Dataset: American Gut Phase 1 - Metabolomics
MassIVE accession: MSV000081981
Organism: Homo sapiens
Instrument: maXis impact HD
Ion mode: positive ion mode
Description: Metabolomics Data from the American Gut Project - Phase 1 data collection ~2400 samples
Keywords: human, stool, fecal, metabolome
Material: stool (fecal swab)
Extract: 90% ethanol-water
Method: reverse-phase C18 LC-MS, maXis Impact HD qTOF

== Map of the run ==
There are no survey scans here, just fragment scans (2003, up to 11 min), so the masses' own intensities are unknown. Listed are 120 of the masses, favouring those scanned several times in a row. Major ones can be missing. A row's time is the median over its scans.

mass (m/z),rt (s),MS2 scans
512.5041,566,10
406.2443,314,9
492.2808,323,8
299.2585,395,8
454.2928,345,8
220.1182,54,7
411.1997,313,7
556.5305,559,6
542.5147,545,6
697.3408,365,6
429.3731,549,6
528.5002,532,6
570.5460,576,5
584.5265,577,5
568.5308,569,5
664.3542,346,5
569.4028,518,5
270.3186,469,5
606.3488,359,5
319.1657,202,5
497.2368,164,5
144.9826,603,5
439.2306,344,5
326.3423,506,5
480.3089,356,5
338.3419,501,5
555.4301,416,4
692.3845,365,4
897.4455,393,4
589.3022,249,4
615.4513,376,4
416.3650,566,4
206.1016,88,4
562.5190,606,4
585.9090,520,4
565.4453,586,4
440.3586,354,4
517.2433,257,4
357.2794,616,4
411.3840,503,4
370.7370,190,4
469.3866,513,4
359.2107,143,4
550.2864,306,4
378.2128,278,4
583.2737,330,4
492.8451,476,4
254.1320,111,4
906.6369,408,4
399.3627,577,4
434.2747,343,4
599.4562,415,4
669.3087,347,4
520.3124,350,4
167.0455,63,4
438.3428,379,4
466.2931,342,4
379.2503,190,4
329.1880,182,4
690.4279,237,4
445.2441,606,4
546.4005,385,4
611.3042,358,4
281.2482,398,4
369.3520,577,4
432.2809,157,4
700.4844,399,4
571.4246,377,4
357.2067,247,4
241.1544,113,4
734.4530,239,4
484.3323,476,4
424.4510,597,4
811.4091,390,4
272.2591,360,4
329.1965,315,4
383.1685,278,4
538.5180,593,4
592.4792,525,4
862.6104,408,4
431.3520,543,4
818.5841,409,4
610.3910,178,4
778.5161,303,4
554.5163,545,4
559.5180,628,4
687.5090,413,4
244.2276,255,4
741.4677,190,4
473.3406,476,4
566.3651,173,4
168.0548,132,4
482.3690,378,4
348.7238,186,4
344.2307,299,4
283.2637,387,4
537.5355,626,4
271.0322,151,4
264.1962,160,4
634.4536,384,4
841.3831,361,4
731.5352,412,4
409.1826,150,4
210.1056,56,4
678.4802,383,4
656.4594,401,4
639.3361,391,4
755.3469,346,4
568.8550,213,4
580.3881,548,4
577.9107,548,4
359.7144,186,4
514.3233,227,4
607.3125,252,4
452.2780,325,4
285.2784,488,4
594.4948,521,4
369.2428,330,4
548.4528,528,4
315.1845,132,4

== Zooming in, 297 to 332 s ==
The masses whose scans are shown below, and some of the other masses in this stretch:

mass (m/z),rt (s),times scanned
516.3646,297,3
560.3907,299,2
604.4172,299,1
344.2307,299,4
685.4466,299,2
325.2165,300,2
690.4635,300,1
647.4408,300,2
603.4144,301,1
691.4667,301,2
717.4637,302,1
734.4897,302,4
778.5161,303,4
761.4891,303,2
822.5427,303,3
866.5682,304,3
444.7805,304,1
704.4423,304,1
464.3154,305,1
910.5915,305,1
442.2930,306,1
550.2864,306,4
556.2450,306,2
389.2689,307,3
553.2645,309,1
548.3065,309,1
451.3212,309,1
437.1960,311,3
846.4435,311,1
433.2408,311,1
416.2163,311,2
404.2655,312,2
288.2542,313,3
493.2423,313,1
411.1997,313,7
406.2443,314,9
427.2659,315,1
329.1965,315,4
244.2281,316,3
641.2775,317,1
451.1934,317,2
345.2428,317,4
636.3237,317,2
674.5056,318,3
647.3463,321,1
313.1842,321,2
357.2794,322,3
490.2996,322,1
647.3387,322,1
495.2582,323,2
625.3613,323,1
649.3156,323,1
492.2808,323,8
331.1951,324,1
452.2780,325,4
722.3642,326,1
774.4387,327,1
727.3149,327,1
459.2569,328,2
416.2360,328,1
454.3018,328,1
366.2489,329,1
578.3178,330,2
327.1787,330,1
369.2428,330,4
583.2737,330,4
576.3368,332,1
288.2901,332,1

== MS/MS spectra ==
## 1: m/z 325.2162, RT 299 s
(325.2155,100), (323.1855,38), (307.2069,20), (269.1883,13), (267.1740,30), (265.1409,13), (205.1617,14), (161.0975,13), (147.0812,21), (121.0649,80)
Ion formula C22H29O2+; adduct and structure open.
Structure candidates for C22H28O2 [M+H]+, most likely first: C=CCC1CC2=CC(=O)C=CC2(C)C2CCC3(C)C(=O)CCC3C12, p=8%; C#CC1(O)CCC2C3CCc4cc(OC)ccc4C3C(C)CC21C, p=5%; C=CCC1CC2C(CCC3(C)C(=O)CCC23)C2(C)C=CC(=O)C=C12, p=5%; not listed, p=82%
Peaks: 121.0649 = C8H9O+; 267.1740 = C19H23O+; 269.1883 = C19H25O+; 307.2069 = C22H27O+; 325.2155 = C22H29O2+ (precursor)

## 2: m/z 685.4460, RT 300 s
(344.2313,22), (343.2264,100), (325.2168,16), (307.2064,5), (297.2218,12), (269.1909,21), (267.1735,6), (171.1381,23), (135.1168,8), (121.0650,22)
Ion formula C44H61O6+; adduct and structure open. Likely class: Steroids and steroid derivatives.
Peaks: 121.0650 = C8H9O+; 135.1168 = C10H15+; 171.1381 = C10H19O2+; 267.1735 = C19H23O+; 269.1909 = C19H25O+; 297.2218 = C21H29O+; 307.2064 = C22H27O+; 325.2168 = C22H29O2+; 343.2264 = C22H31O3+

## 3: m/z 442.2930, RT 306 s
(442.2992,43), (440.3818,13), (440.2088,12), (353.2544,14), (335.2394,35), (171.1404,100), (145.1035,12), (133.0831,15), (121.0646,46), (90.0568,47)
Ion formula probably C27H40NO4+. This scan alone may not settle the call. Some main peaks are unassigned, so the spectrum may be mixed.

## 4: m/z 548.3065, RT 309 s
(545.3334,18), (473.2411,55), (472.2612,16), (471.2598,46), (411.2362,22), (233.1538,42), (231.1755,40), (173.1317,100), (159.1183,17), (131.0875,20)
Ion formula C26H46NO11+; adduct and structure open.
Peaks: 173.1317 = C13H17+; 233.1538 = C15H21O2+; 411.2362 = C22H35O7+; 471.2598 = C24H39O9+

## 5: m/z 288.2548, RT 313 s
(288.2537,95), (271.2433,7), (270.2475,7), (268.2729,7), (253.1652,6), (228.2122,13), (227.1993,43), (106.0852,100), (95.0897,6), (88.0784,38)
[M+H]+ of C16H33NO3; a weak lead is Lauryl diethanolamide, CCCCCCCCCCCC(=O)N(CCO)CCO or something close to it. This scan alone may not settle the call.
Peaks: 106.0852 = C4H12NO2+; 227.1993 = C14H27O2+; 288.2537 = C16H34NO3+ (precursor)

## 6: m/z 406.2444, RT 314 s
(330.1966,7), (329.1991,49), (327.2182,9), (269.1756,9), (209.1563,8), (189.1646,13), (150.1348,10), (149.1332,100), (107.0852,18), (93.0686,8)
Ion formula probably C19H36NO8+. This scan alone may not settle the call.

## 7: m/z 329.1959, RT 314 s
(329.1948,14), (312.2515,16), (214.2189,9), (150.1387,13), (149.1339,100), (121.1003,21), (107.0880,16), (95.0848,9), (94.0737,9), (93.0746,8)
Ion formula C17H29O6+; adduct and structure open. This scan alone may not settle the call.

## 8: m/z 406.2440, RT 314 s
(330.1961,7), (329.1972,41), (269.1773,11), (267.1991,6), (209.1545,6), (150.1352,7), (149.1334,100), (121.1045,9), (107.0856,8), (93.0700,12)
C19H36NO8+; most likely C19H32O8 as [M+NH4]+. No structure assigned.

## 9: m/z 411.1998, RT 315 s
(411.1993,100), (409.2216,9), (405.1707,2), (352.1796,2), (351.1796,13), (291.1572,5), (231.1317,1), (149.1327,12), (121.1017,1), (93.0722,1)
Appears at about the same time as scan 8, and the two masses fit one molecule, C19H32O8, as [M+NH4]+ there and [M+Na]+ here. The ion is then C19H32NaO8+.
Peaks: 121.1017 = C9H13+; 149.1327 = C11H17+; 351.1796 = C19H27O6+; 411.1993 = C19H32NaO8+ (precursor)

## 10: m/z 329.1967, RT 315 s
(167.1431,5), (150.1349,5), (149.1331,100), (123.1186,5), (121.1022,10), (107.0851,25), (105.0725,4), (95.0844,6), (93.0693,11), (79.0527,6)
C17H29O6+; most likely C17H28O6 as [M+H]+. No structure assigned. Likely class: Carboxylic acids and derivatives.
Peaks: 93.0693 = C7H9+; 95.0844 = C7H11+; 107.0851 = C8H11+; 149.1331 = C11H17+; 167.1431 = C11H19O+

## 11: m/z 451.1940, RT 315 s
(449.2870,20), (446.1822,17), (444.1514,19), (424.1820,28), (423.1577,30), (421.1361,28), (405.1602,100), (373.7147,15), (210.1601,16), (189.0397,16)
Losses from the precursor: HCN to 424.1820.

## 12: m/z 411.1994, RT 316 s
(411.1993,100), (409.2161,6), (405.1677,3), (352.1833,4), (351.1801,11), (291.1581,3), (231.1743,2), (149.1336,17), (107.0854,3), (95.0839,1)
Comes out with scan 8, and the two masses fit one molecule, C19H32O8, as [M+NH4]+ there and [M+Na]+ here. So this ion is probably C19H32NaO8+.

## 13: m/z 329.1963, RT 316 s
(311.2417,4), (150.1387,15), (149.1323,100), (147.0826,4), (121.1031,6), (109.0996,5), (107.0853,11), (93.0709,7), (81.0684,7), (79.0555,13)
C17H29O6+; most likely C17H28O6 as [M+H]+. No structure assigned. This scan alone may not settle the call.
Peaks: 107.0853 = C8H11+; 149.1323 = C11H17+

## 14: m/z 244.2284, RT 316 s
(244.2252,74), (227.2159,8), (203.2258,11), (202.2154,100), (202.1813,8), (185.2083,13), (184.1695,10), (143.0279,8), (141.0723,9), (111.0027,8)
Ion formula C14H30NO2+; adduct and structure open. This scan alone may not settle the call.
Peaks: 184.1695 = C11H22NO+; 202.2154 = C12H28NO+; 244.2252 = C14H30NO2+ (precursor)

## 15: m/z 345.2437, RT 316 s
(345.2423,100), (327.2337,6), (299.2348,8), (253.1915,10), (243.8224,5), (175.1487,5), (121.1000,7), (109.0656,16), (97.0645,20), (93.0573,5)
Ion formula C22H33O3+; adduct and structure open.

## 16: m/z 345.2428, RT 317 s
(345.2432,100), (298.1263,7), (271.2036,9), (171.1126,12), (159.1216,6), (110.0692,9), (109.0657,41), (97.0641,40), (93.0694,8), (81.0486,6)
Ion formula C22H33O3+; adduct and structure open.

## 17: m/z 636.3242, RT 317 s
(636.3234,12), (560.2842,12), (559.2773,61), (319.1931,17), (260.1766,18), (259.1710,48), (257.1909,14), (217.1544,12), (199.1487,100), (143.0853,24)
Ion formula probably C29H50NO14+. Another ion of the same compound would help confirm this.
Peaks: 143.0853 = C11H11+; 199.1487 = C15H19+; 257.1909 = C18H25O+; 319.1931 = C22H25NO+•; 559.2773 = C27H43O12+; 560.2842 = C27H44O12+•; 636.3234 = C29H50NO14+ (precursor)

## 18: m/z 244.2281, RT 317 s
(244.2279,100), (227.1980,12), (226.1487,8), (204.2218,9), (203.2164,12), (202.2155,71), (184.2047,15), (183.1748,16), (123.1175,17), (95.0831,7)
C14H30NO2+; most likely C14H29NO2 as [M+H]+. No structure assigned. This scan alone may not settle the call.
Peaks: 123.1175 = C9H15+; 183.1748 = C12H23O+; 184.2047 = C12H26N+; 202.2155 = C12H28NO+; 244.2279 = C14H30NO2+ (precursor)

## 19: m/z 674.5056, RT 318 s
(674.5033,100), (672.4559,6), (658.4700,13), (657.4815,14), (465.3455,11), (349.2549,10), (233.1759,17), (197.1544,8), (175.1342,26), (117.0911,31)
Ion formula probably C33H72NO12+. This scan alone may not settle the call.

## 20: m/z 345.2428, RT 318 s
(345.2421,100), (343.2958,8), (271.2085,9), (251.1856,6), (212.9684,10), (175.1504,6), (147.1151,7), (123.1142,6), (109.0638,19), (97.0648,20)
Ion formula C22H33O3+; adduct and structure open.

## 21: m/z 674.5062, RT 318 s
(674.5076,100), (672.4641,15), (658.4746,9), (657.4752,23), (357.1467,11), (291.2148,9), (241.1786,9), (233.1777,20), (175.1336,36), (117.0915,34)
Ion formula probably C33H72NO12+. This scan alone may not settle the call.
Peaks: 117.0915 = C6H13O2+; 175.1336 = C9H19O3+; 233.1777 = C15H23NO+•; 241.1786 = C14H25O3+; 291.2148 = C15H31O5+; 657.4752 = C33H69O12+; 658.4746 = C32H68NO12+; 674.5076 = C33H72NO12+ (precursor)

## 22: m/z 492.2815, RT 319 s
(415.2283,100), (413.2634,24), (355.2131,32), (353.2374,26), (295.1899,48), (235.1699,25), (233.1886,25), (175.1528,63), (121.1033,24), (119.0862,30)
Ion formula probably C30H36F2N3O+.

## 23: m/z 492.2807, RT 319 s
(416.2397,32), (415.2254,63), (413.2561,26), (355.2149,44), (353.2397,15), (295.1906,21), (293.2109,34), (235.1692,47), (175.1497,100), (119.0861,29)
Ion formula probably C30H36F2N3O+. This scan alone may not settle the call.
Peaks: 175.1497 = C10H20FO+; 295.1906 = C20H25NO+•; 355.2149 = C25H27N2+; 413.2561 = C28H33N2O+; 416.2397 = C28H31FNO+

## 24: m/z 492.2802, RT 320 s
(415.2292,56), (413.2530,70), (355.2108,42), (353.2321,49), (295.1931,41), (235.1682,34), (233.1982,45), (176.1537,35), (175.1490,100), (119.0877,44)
Ion formula probably C30H36F2N3O+. This scan alone may not settle the call.
Peaks: 175.1490 = C10H20FO+; 235.1682 = C13H21N3O+•; 295.1931 = C20H25NO+•; 355.2108 = C23H27F2N+•; 415.2292 = C28H30FNO+•

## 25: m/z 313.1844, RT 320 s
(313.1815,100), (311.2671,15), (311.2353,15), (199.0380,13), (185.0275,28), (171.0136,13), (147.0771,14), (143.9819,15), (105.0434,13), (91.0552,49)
Ion formula probably C17H29O3S+. This scan alone may not settle the call.

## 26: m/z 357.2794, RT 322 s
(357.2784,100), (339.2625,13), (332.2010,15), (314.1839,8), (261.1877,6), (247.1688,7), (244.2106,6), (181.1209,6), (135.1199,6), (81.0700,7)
Ion formula C24H37O2+; adduct and structure open. This scan alone may not settle the call.

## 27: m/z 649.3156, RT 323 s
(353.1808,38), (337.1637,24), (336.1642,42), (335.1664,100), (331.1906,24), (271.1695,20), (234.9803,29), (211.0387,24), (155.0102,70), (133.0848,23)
No annotation.

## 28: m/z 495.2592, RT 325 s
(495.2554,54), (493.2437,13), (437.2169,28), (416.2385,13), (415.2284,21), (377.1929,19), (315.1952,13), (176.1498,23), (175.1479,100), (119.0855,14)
Ion formula probably C26H39O9+.
Peaks: 119.0855 = C9H11+; 175.1479 = C13H19+; 315.1952 = C20H27O3+; 377.1929 = C21H29O6+; 416.2385 = C21H36O8+•; 437.2169 = C23H33O8+; 495.2554 = C26H39O9+ (precursor)

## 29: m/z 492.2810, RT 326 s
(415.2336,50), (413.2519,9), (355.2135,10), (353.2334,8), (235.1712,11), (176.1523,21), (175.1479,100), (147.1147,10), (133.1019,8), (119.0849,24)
C23H42NO10+; most likely C23H38O10 as [M+NH4]+. No structure assigned.
Structure candidates for C23H38O10 [M+NH4]+, most likely first: (4,6,7,9-tetraacetyloxy-5-propyldecan-2-yl) acetate, CCCC(C(CC(C)OC(C)=O)OC(C)=O)C(OC(C)=O)C(CC(C)OC(C)=O)OC(C)=O, p=9%; CCCC(CC(CC(CC(CC(C)OC(C)=O)OC(C)=O)OC(C)=O)OC(C)=O)OC(C)=O (in silico), p=5%; not listed, p=86%
Peaks: 119.0849 = C9H11+; 133.1019 = C10H13+; 175.1479 = C13H19+; 353.2334 = C20H33O5+; 355.2135 = C22H29NO3+•; 413.2519 = C22H37O7+; 415.2336 = C21H35O8+

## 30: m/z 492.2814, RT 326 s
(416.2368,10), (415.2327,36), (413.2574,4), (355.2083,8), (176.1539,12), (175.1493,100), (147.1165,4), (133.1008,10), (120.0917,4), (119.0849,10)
Ion formula probably C23H42NO10+. This scan alone may not settle the call.

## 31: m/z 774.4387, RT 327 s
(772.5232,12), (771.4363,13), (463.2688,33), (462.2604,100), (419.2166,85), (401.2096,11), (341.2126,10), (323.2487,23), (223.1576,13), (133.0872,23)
No confident match or formula.

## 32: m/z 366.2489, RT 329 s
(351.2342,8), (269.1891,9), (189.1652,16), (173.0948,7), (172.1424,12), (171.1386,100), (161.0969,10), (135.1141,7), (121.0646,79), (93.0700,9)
By mass alone: 171.1386 C10H19O2+, 93.0700 C7H9+. Tentative formulas, best first: C17H36NO7+ 0.20.

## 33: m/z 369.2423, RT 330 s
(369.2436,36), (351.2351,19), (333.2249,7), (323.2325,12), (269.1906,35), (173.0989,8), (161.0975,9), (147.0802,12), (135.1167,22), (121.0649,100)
C24H33O3+; most likely C24H32O3 as [M+H]+. No structure assigned.
Structure candidates for C24H32O3 [M+H]+, most likely first: CC(C=CC(=O)O)C1CCC2C3CCC4=CC(=O)C=CC4(C)C3CCC12C, p=47%; not listed, p=53%
Peaks: 121.0649 = C8H9O+; 135.1167 = C10H15+; 147.0802 = C10H11O+; 269.1906 = C19H25O+; 369.2436 = C24H33O3+ (precursor)

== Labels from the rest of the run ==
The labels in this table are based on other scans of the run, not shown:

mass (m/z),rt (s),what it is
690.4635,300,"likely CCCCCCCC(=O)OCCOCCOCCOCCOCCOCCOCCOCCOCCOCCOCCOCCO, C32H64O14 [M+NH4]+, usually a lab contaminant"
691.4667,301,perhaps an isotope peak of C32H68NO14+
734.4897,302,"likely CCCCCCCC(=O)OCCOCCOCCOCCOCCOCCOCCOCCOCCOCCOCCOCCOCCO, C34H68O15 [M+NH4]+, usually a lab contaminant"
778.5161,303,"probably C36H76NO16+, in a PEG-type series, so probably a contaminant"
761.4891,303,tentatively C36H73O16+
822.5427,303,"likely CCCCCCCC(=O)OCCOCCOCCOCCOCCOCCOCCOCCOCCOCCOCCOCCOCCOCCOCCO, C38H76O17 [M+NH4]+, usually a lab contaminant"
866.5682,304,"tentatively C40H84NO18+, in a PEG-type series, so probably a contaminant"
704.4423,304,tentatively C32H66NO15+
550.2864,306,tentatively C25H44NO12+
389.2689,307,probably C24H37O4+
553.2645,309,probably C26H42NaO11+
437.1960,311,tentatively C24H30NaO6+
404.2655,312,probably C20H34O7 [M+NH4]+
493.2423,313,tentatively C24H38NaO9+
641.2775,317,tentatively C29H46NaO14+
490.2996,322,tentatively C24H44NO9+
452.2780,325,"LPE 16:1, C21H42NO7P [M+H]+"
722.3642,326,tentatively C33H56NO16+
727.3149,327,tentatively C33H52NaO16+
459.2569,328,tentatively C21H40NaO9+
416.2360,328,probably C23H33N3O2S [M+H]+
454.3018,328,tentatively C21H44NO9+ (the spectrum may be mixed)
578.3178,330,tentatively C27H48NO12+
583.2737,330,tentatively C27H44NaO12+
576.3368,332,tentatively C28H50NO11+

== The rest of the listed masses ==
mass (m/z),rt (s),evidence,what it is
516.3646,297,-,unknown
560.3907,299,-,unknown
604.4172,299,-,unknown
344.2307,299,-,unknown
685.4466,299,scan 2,C44H61O6+
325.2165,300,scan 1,C22H29O2+
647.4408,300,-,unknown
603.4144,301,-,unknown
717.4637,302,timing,"probably [M+H]+ of the molecule that gives 734.4897 (C34H68O15), usually a lab contaminant"
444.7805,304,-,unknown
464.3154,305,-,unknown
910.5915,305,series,"likely a PEG-type polymer or detergent, in a series 44.026 Da apart in neutral mass"
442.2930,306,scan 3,tentatively C27H40NO4+ (the spectrum may be mixed)
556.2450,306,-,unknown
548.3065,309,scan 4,C26H46NO11+
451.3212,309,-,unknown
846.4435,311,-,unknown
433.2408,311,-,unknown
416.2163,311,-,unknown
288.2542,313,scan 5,"tentatively Lauryl diethanolamide or an isomer, C16H33NO3 [M+H]+, usually a lab contaminant"
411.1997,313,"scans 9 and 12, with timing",probably [M+Na]+ of the molecule that gives 406.2443 (C19H32O8)
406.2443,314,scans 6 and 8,probably C19H32O8 [M+NH4]+
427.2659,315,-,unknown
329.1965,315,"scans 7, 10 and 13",probably C17H28O6 [M+H]+
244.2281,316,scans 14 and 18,probably C14H29NO2 [M+H]+
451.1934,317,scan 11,unknown
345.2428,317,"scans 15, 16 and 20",probably C22H33O3+
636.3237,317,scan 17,tentatively C29H50NO14+
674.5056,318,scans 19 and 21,tentatively C33H72NO12+
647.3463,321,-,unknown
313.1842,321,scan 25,tentatively C17H29O3S+
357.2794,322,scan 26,probably C24H37O2+
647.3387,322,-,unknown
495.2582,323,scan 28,tentatively C26H39O9+
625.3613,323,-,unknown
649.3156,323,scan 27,unknown
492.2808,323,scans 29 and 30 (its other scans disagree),probably C23H38O10 [M+NH4]+
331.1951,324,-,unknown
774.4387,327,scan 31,unknown
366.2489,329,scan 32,unknown
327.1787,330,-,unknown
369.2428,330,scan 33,probably C24H32O3 [M+H]+
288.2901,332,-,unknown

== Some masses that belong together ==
- At 302 s, 2 masses probably come from one molecule, likely CCCCCCCC(=O)OCCOCCOCCOCCOCCOCCOCCOCCOCCOCCOCCOCCOCCO (C34H68O15), usually a lab contaminant: 734.4897 [M+NH4]+ and 717.4637 [M+H]+.
- At 314 s, 2 masses probably come from one molecule, C19H32O8: 406.2443 [M+NH4]+ and 411.1997 [M+Na]+.